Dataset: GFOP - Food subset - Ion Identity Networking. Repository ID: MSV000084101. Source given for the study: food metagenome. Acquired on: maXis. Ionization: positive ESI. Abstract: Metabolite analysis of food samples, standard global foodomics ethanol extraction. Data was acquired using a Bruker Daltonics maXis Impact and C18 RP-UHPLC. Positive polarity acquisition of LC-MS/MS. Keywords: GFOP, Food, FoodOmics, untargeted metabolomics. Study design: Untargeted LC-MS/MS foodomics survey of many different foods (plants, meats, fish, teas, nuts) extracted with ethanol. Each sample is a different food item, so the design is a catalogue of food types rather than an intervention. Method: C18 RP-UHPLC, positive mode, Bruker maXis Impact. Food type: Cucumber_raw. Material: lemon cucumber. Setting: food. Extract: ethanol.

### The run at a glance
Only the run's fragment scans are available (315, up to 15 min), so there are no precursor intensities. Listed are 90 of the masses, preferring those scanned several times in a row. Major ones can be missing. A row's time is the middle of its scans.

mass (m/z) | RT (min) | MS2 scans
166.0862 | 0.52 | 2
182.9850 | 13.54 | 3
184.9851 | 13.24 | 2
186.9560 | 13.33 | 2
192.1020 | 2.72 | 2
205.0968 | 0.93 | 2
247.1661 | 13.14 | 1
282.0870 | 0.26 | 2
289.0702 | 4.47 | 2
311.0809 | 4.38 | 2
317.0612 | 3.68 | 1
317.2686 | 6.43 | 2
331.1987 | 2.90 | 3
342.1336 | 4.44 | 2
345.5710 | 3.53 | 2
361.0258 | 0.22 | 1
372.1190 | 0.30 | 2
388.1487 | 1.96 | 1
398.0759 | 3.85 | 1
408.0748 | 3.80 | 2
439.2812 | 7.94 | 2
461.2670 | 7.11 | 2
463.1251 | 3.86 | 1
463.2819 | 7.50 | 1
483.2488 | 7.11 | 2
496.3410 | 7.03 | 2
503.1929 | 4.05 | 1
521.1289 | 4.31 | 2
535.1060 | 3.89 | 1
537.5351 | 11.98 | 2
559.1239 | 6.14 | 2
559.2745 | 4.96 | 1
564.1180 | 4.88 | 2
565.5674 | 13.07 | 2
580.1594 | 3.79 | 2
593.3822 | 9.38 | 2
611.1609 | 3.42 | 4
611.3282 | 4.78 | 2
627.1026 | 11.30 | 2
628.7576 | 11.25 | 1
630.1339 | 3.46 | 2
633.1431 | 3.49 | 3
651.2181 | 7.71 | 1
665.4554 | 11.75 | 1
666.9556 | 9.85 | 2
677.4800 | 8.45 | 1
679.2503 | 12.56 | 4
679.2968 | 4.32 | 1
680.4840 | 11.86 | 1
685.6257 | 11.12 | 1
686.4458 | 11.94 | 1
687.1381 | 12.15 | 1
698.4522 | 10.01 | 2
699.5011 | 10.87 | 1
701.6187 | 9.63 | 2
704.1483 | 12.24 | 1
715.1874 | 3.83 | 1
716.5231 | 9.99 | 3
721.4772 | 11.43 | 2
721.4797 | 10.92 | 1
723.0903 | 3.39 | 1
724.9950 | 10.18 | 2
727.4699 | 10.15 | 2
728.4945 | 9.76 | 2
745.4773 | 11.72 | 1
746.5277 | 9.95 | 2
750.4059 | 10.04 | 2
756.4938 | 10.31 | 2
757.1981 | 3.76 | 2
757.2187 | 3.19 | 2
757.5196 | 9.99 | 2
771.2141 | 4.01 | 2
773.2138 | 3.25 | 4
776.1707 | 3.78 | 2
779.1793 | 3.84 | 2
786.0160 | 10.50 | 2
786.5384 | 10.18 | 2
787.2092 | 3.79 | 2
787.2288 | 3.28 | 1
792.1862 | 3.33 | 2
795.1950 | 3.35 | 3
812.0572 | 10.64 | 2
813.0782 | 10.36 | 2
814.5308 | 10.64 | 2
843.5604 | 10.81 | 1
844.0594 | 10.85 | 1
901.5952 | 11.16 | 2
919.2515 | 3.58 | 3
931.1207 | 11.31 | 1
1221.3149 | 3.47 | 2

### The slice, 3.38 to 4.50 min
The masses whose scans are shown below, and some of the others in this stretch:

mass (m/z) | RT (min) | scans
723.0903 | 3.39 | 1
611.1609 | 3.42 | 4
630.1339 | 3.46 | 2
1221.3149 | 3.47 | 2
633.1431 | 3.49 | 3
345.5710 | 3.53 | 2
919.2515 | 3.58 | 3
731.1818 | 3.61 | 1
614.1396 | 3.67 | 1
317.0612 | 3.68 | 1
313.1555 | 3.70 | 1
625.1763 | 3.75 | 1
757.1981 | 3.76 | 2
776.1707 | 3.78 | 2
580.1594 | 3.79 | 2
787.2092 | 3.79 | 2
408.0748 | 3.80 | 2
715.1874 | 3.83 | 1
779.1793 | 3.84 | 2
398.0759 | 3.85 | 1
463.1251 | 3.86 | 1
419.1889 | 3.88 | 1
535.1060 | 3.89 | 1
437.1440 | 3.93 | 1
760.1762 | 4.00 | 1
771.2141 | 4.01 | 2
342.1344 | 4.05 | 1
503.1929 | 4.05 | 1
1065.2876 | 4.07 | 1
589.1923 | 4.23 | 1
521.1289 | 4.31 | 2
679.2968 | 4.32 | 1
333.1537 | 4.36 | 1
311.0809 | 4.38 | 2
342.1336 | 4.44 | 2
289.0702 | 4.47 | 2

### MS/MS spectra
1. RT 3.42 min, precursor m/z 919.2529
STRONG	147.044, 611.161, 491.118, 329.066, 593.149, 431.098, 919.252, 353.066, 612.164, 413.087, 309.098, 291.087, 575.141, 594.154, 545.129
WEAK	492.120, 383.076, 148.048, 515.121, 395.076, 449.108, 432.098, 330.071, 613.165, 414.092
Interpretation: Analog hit: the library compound | COc1cc(-c2cc(=O)c3c(O)c(C4OC(CO)C(O)C(OC5OC(CO)C(O)C(O)C5OC5OC(CO)C(O)C(O)C5O)C4OC(=O)C=Cc4ccc(O)cc4)c(O)cc3o2)ccc1O | [M+H]+ | delta -14.0157 | -CH2. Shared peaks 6, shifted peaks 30. Likely C42H46O23, observed as [M+H]+. Probably one CH2 fewer (demethylated form or lower homolog); the site is not known.
Assigned peaks: 147.044 C9H7O2+; 291.087 C15H15O6+; 309.098 C15H17O7+; 329.066 C17H13O7+; 353.066 C19H13O7+; 395.076 C21H15O8+; 413.087 C21H17O9+; 431.098 C21H19O10+; 449.108 C21H21O11+; 491.118 C23H23O12+; 545.129 C26H25O13+; 575.141 C27H27O14+; 593.149 C27H29O15+; 611.161 C27H31O16+; 919.252 C42H47O23+ precursor

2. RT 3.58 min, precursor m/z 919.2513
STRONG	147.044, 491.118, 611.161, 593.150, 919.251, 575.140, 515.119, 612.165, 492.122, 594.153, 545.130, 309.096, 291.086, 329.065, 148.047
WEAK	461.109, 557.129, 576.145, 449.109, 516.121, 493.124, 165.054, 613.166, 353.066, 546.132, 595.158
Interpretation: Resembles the [M+H]+ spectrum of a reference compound (COc1cc(-c2cc(=O)c3c(O)c(C4OC(CO)C(O)C(OC5OC(CO)C(O)C(O)C5OC5OC(CO)C(O)C(O)C5O)C4OC(=O)C=Cc4ccc(O)cc4)c(O)cc3o2)ccc1O, m/z 933.2659); the precursor differs by -CH2. (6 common, 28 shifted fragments) So [M+H]+ of C42H46O23. Probably one CH2 fewer (demethylated form or lower homolog); the site is not known. Treat the relationship as a lead only.
Assigned peaks: 147.044 C9H7O2+; 165.054 C9H9O3+; 291.086 C15H15O6+; 309.096 C15H17O7+; 329.065 C17H13O7+; 353.066 C19H13O7+; 449.109 C21H21O11+; 461.109 C22H21O11+; 491.118 C23H23O12+; 515.119 C25H23O12+; 545.130 C26H25O13+; 557.129 C27H25O13+; 575.140 C27H27O14+; 593.150 C27H29O15+; 611.161 C27H31O16+; 919.251 C42H47O23+ precursor

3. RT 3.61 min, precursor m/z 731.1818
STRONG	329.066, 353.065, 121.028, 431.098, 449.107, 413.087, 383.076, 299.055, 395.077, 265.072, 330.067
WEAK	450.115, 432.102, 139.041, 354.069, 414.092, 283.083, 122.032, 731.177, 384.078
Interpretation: Likely formula C34H34O18 ([M+H]+, ion C34H35O18+). Estimated probability 0.97. Class: Flavonoids.
Assigned peaks: 121.028 C7H5O2+; 299.055 C16H11O6+; 329.066 C17H13O7+; 353.065 C19H13O7+; 383.076 C20H15O8+; 395.077 C21H15O8+; 413.087 C21H17O9+; 431.098 C21H19O10+; 449.107 C21H21O11+; 731.177 C34H35O18+ precursor

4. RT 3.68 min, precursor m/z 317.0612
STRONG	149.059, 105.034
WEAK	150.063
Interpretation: Ranked ion formulas (unconfirmed): C11H13N2O9+ 0.55. If right, neutral C11H12N2O9, [M+H]+. Assuming C11H13N2O9+: fragments: 149.059 C9H9O2+, 105.034 C7H5O+. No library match.

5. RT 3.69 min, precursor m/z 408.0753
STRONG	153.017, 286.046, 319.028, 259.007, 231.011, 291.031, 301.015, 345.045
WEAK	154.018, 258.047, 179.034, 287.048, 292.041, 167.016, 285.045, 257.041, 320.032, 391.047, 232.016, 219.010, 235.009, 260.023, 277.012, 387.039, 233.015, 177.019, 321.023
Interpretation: Ion formula C18H18NO8S+; adduct and structure open. Estimated probability 0.95.
Assigned peaks: 153.017 C7H5O4+; 167.016 C8H7O2S+; 179.034 C9H7O4+; 219.010 C11H7O3S+; 231.011 C12H7O3S+; 260.023 C9H10NO6S+; 286.046 C15H10O6+•; 291.031 C14H11O5S+; 319.028 C15H11O6S+ loss of C3H7NO2; 391.047 C18H15O8S+ loss of NH3

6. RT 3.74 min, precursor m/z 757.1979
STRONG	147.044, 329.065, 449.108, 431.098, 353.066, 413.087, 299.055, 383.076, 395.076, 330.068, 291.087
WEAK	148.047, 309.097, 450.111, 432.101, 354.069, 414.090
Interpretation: Tentative: Isoorientin-2''-O-(6'''-(E)-P-coumaroyl)-glucoside (C36H36O18, [M+H]+), O=C(C=Cc1ccc(O)cc1)OCC1OC(OC2C(c3c(O)cc4oc(-c5ccc(O)c(O)c5)cc(=O)c4c3O)OC(CO)C(O)C2O)C(O)C(O)C1O, or a close isomer. Compound class: Flavonoids.
Assigned peaks: 147.044 C9H7O2+; 291.087 C15H15O6+; 299.055 C16H11O6+; 309.097 C15H17O7+; 329.065 C17H13O7+; 353.066 C19H13O7+; 383.076 C20H15O8+; 413.087 C21H17O9+; 449.108 C21H21O11+

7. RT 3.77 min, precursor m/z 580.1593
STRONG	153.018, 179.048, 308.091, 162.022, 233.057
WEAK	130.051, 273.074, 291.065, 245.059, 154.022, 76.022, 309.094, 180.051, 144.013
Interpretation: Ion formula C25H30N3O11S+; adduct and structure open. Estimated probability 0.98. Class: Carboxylic acids and derivatives.
Assigned peaks: 76.022 C2H6NS+; 130.051 C5H8NO3+; 153.018 C7H5O4+; 162.022 C5H8NO3S+

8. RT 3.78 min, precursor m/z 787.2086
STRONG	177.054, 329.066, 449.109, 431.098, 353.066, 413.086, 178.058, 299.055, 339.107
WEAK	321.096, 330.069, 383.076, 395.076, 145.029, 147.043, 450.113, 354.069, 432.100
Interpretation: [M+H]+ of C37H38O19: COc1cc(C=CC(=O)OCC2OC(OC3C(c4c(O)cc5oc(-c6ccc(O)c(O)c6)cc(=O)c5c4O)OC(CO)C(O)C3O)C(O)C(O)C2O)ccc1O, or an isomer much like it. Estimated probability 0.96.
Assigned peaks: 145.029 C9H5O2+; 177.054 C10H9O3+; 299.055 C16H11O6+; 321.096 C16H17O7+; 329.066 C17H13O7+; 339.107 C16H19O8+; 353.066 C19H13O7+; 383.076 C20H15O8+; 395.076 C21H15O8+; 413.086 C21H17O9+; 431.098 C21H19O10+; 449.109 C21H21O11+
Candidates for C37H38O19 [M+H]+, with the chance of each: COc1cc(C=CC(=O)OCC2OC(OC3C(c4c(O)cc5oc(-c6ccc(O)c(O)c6)cc(=O)c5c4O)OC(CO)C(O)C3O)C(O)C(O)C2O)ccc1O (19%); 7-O-(6-feruoylglucosyl)isoorientin, COc1cc(C=CC(=O)OCC2OC(Oc3cc4oc(-c5ccc(O)c(O)c5)cc(=O)c4c(O)c3C3OC(CO)C(O)C(O)C3O)C(O)C(O)C2O)ccc1O (8%); something else (73%)

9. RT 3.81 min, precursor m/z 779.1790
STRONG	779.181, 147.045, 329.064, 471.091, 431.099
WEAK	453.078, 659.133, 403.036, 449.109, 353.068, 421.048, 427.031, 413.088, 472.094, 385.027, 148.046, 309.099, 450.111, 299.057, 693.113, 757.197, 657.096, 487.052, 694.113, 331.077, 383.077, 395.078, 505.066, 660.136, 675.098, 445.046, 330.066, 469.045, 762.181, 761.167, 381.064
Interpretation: Comes out with scan 6, and the two masses fit one molecule, C36H36O18, as [M+H]+ there and [M+Na]+ here. That would make the ion C36H36NaO18+.
Assigned peaks: 147.045 C9H7O2+; 329.064 C15H14NaO7+; 353.068 C10H18NaO12+; 381.064 C11H18NaO13+; 383.077 C20H15O8+; 395.078 C12H20NaO13+; 413.088 C21H17O9+; 431.099 C12H24NaO15+; 445.046 C13H17O17+; 450.111 C28H18O6+•; 453.078 C21H18NaO10+; 487.052 C22H15O13+; 761.167 C36H34NaO17+ loss of H2O; 779.181 C36H36NaO18+ precursor

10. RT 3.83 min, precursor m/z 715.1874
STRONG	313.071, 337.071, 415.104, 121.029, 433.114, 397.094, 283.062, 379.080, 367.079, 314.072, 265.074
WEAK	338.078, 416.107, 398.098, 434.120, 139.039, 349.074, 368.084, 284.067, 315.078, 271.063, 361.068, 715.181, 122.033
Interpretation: Likely formula C34H34O17 ([M+H]+, ion C34H35O17+). Estimated probability 0.96. Class: Flavonoids.
Assigned peaks: 121.029 C7H5O2+; 139.039 C7H7O3+; 313.071 C17H13O6+; 337.071 C19H13O6+; 379.080 C21H15O7+; 415.104 C21H19O9+; 433.114 C21H21O10+; 715.181 C34H35O17+ precursor
Candidates for C34H34O17 [M+H]+, with the chance of each: O=C(OCC1OC(OC2C(c3c(O)cc4oc(-c5ccc(O)cc5)cc(=O)c4c3O)OC(CO)C(O)C2O)C(O)C(O)C1O)c1ccc(O)cc1 (in silico) (15%); O=C(OCC1OC(Oc2cc3oc(-c4ccc(O)cc4)cc(=O)c3c(O)c2C2OC(CO)C(O)C(O)C2O)C(O)C(O)C1O)c1ccc(O)cc1 (in silico) (6%); something else (79%)

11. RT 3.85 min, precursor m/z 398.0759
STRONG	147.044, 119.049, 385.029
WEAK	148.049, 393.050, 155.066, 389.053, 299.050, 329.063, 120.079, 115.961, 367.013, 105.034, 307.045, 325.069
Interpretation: No formula scored well. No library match.

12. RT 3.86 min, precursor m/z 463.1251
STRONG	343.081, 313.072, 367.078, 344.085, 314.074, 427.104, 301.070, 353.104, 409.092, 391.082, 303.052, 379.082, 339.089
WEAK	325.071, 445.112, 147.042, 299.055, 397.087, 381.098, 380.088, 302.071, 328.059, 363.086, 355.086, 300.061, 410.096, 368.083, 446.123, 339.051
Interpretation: Ion formula C22H23O11+; adduct and structure open. Estimated probability 1.00. Class: Flavonoids.
Assigned peaks: 299.055 C16H11O6+; 301.070 C16H13O6+; 313.072 C17H13O6+; 325.071 C18H13O6+; 343.081 C18H15O7+; 363.086 C21H15O6+; 379.082 C21H15O7+; 381.098 C21H17O7+; 391.082 C22H15O7+; 409.092 C22H17O8+ loss of 3 H2O; 445.112 C22H21O10+ loss of H2O

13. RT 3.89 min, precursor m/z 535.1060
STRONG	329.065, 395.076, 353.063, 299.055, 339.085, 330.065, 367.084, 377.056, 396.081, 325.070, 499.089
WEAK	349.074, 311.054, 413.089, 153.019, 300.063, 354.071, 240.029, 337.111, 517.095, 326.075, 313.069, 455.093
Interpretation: Tentatively O=C(O)CC(=O)OCC1OC(c2c(O)cc3oc(-c4ccc(O)c(O)c4)cc(=O)c3c2O)C(O)C(O)C1O (C24H22O14, [M+H]+). Estimated probability 0.52.
Assigned peaks: 153.019 C7H5O4+; 299.055 C16H11O6+; 311.054 C17H11O6+; 313.069 C17H13O6+; 325.070 C18H13O6+; 329.065 C17H13O7+; 395.076 C21H15O8+; 517.095 C24H21O13+ loss of H2O
Candidates for C24H22O14 [M+H]+, with the chance of each: O=C(O)CC(=O)OCC1OC(c2c(O)cc3oc(-c4ccc(O)c(O)c4)cc(=O)c3c2O)C(O)C(O)C1O (52%); something else (48%)

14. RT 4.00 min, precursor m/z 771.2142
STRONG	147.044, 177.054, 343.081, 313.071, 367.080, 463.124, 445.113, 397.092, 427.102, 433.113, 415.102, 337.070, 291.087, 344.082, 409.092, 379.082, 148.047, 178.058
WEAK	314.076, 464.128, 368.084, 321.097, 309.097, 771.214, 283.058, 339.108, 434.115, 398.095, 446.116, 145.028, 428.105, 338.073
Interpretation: Ion formula C37H39O18+; adduct and structure open. Estimated probability 1.00. Class: Flavonoids.
Assigned peaks: 145.028 C9H5O2+; 147.044 C9H7O2+; 177.054 C10H9O3+; 291.087 C15H15O6+; 309.097 C15H17O7+; 313.071 C17H13O6+; 321.097 C16H17O7+; 337.070 C19H13O6+; 339.108 C16H19O8+; 343.081 C18H15O7+; 367.080 C20H15O7+; 379.082 C21H15O7+; 397.092 C21H17O8+; 409.092 C22H17O8+; 415.102 C21H19O9+; 427.102 C22H19O9+; 433.113 C21H21O10+; 445.113 C22H21O10+; 463.124 C22H23O11+; 771.214 C37H39O18+ precursor

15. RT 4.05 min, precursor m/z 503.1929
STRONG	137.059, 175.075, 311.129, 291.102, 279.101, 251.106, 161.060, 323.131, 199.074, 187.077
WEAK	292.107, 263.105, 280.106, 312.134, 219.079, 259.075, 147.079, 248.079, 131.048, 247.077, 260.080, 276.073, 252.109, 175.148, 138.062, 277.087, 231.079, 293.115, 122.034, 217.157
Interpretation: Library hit: Dehydrodiconiferyl alcohol 4-O-beta-D-glucopyranoside; C26H32O11; [M+H-H2O]+; COc1cc(C2Oc3c(OC)cc(C=CCO)cc3C2CO)ccc1OC1OC(CO)C(O)C(O)C1O. A positional isomer or stereoisomer could give the same spectrum.
Assigned peaks: 137.059 C8H9O2+; 147.079 C10H11O+; 161.060 C10H9O2+; 175.075 C11H11O2+; 199.074 C13H11O2+; 251.106 C17H15O2+; 259.075 C18H11O2+; 263.105 C18H15O2+; 277.087 C18H13O3+; 279.101 C18H15O3+; 291.102 C19H15O3+; 311.129 C19H19O4+

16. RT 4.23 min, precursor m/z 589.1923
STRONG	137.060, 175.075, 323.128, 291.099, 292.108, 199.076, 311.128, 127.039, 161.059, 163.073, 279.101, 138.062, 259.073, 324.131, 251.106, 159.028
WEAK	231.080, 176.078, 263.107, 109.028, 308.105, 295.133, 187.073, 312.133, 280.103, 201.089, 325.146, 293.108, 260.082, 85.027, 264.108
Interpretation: Ion formula C29H33O13+; adduct and structure open. Estimated probability 0.99.
Assigned peaks: 109.028 C6H5O2+; 127.039 C6H7O3+; 137.060 C8H9O2+; 159.028 C6H7O5+; 161.059 C10H9O2+; 175.075 C11H11O2+; 199.076 C13H11O2+; 231.080 C17H11O+; 251.106 C17H15O2+; 263.107 C18H15O2+; 279.101 C18H15O3+; 292.108 C19H16O3+•; 295.133 C19H19O3+; 311.128 C19H19O4+; 323.128 C20H19O4+

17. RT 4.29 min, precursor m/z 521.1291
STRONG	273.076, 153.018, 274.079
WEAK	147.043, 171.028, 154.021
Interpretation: Ion formula C24H25O13+; adduct and structure open. Estimated probability 1.00.
Assigned peaks: 147.043 C9H7O2+; 153.018 C7H5O4+; 171.028 C7H7O5+; 273.076 C15H13O5+

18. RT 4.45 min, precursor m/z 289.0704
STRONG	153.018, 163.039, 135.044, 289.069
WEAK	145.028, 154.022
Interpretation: C15H12O6, seen as [M+H]+. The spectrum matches Eriodictyol, O=C1CC(c2ccc(O)c(O)c2)Oc2cc(O)cc(O)c21 (MSI level 2). The isomer O=C1c2cc(O)cc(O)c2OCC1c1ccc(O)c(O)c1 fits about as well.
Assigned peaks: 135.044 C8H7O2+; 145.028 C9H5O2+; 153.018 C7H5O4+; 163.039 C9H7O3+; 289.069 C15H13O6+ precursor

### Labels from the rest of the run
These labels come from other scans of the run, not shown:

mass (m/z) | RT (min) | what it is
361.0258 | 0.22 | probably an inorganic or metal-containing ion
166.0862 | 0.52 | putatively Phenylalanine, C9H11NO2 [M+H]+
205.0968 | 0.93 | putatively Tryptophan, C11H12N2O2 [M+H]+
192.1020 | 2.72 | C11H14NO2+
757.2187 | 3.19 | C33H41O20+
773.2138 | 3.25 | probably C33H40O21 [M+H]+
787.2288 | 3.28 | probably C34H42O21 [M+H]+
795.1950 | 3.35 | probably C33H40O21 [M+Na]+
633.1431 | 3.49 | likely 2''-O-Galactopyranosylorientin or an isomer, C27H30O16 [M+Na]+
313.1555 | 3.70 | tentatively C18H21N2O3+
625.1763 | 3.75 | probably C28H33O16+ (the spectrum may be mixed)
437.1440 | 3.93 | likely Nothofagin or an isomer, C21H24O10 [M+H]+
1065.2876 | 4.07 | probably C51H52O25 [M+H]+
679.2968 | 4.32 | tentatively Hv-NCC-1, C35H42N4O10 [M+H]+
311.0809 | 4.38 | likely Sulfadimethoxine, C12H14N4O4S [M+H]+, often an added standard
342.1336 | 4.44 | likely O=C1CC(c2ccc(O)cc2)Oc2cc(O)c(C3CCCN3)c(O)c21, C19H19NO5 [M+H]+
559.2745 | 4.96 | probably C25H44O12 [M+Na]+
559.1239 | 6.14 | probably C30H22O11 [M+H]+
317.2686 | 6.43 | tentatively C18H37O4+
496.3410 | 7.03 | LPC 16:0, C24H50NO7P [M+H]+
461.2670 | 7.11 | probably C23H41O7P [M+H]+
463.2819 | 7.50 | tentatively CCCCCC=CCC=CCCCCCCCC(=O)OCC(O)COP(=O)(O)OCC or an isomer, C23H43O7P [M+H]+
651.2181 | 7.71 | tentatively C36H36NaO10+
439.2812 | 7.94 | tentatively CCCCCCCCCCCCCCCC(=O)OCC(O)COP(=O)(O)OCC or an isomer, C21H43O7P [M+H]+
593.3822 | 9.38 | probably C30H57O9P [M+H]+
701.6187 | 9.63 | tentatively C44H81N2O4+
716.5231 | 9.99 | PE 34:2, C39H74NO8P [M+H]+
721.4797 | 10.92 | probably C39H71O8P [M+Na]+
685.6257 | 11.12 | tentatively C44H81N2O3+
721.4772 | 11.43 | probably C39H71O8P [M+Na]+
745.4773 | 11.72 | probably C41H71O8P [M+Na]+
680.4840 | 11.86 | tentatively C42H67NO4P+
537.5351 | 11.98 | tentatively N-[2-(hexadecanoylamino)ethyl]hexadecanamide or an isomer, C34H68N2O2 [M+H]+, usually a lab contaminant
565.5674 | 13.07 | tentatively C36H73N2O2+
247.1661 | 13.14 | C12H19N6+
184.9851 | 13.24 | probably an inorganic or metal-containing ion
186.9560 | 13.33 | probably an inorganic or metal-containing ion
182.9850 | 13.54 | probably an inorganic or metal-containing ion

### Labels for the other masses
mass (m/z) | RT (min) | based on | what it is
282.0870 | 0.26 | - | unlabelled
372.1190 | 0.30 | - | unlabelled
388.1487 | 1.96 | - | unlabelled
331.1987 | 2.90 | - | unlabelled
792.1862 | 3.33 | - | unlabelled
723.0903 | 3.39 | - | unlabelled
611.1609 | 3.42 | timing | probably [M+H]+ of the molecule that gives 633.1431 (likely 2''-O-Galactopyranosylorientin or an isomer)
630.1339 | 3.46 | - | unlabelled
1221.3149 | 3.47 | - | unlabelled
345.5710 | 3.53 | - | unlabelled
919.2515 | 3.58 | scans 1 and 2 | probably C42H46O23 [M+H]+
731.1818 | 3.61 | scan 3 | probably C34H34O18 [M+H]+
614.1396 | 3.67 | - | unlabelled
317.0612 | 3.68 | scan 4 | unlabelled
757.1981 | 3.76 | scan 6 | tentatively Isoorientin-2''-O-(6'''-(E)-P-coumaroyl)-glucoside or an isomer, C36H36O18 [M+H]+
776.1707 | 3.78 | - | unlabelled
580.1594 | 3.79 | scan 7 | C25H30N3O11S+
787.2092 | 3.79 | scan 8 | COc1cc(C=CC(=O)OCC2OC(OC3C(c4c(O)cc5oc(-c6ccc(O)c(O)c6)cc(=O)c5c4O)OC(CO)C(O)C3O)C(O)C(O)C2O)ccc1O or an isomer, C37H38O19 [M+H]+
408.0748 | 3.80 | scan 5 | C18H18NO8S+
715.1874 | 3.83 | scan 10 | probably C34H34O17 [M+H]+
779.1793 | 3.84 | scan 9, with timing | probably [M+Na]+ of the molecule that gives 757.1981 (C36H36O18)
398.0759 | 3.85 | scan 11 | unlabelled
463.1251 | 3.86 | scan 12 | C22H23O11+
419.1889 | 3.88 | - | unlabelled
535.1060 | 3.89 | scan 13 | tentatively O=C(O)CC(=O)OCC1OC(c2c(O)cc3oc(-c4ccc(O)c(O)c4)cc(=O)c3c2O)C(O)C(O)C1O, C24H22O14 [M+H]+
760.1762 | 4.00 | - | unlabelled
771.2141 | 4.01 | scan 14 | C37H39O18+
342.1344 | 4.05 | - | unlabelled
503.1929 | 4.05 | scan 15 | putatively Dehydrodiconiferyl alcohol 4-O-beta-D-glucopyranoside or an isomer, C26H32O11 [M+H-H2O]+
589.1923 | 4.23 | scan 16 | C29H33O13+
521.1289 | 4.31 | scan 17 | C24H25O13+
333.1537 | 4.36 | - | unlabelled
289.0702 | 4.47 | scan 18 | putatively Eriodictyol or an isomer, C15H12O6 [M+H]+
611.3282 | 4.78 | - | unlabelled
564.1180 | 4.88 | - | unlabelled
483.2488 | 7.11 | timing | probably [M+Na]+ of the molecule that gives 461.2670 (C23H41O7P)
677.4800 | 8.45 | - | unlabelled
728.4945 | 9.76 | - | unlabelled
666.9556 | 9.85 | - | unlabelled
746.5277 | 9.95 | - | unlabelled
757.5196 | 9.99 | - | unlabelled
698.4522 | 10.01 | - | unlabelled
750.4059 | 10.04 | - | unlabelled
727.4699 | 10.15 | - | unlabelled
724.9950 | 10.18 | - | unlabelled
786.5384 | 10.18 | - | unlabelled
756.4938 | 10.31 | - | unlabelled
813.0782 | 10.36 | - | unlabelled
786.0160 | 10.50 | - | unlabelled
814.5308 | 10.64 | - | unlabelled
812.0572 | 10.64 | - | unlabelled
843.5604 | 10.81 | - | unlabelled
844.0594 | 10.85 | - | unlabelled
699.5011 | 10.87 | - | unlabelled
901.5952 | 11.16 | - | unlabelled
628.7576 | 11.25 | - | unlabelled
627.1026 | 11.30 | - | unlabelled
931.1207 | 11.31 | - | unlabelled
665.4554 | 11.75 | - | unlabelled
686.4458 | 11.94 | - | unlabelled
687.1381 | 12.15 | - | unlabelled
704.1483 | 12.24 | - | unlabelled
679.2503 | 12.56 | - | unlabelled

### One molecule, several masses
- At 3.49 min, 2 masses probably come from one molecule, likely 2''-O-Galactopyranosylorientin or an isomer (C27H30O16): 633.1431 [M+Na]+ and 611.1609 [M+H]+.
- At 3.76 min, 2 masses probably come from one molecule, tentatively Isoorientin-2''-O-(6'''-(E)-P-coumaroyl)-glucoside or an isomer (C36H36O18): 757.1981 [M+H]+ and 779.1793 [M+Na]+.
- At 7.11 min, 2 masses probably come from one molecule, C23H41O7P: 461.2670 [M+H]+ and 483.2488 [M+Na]+.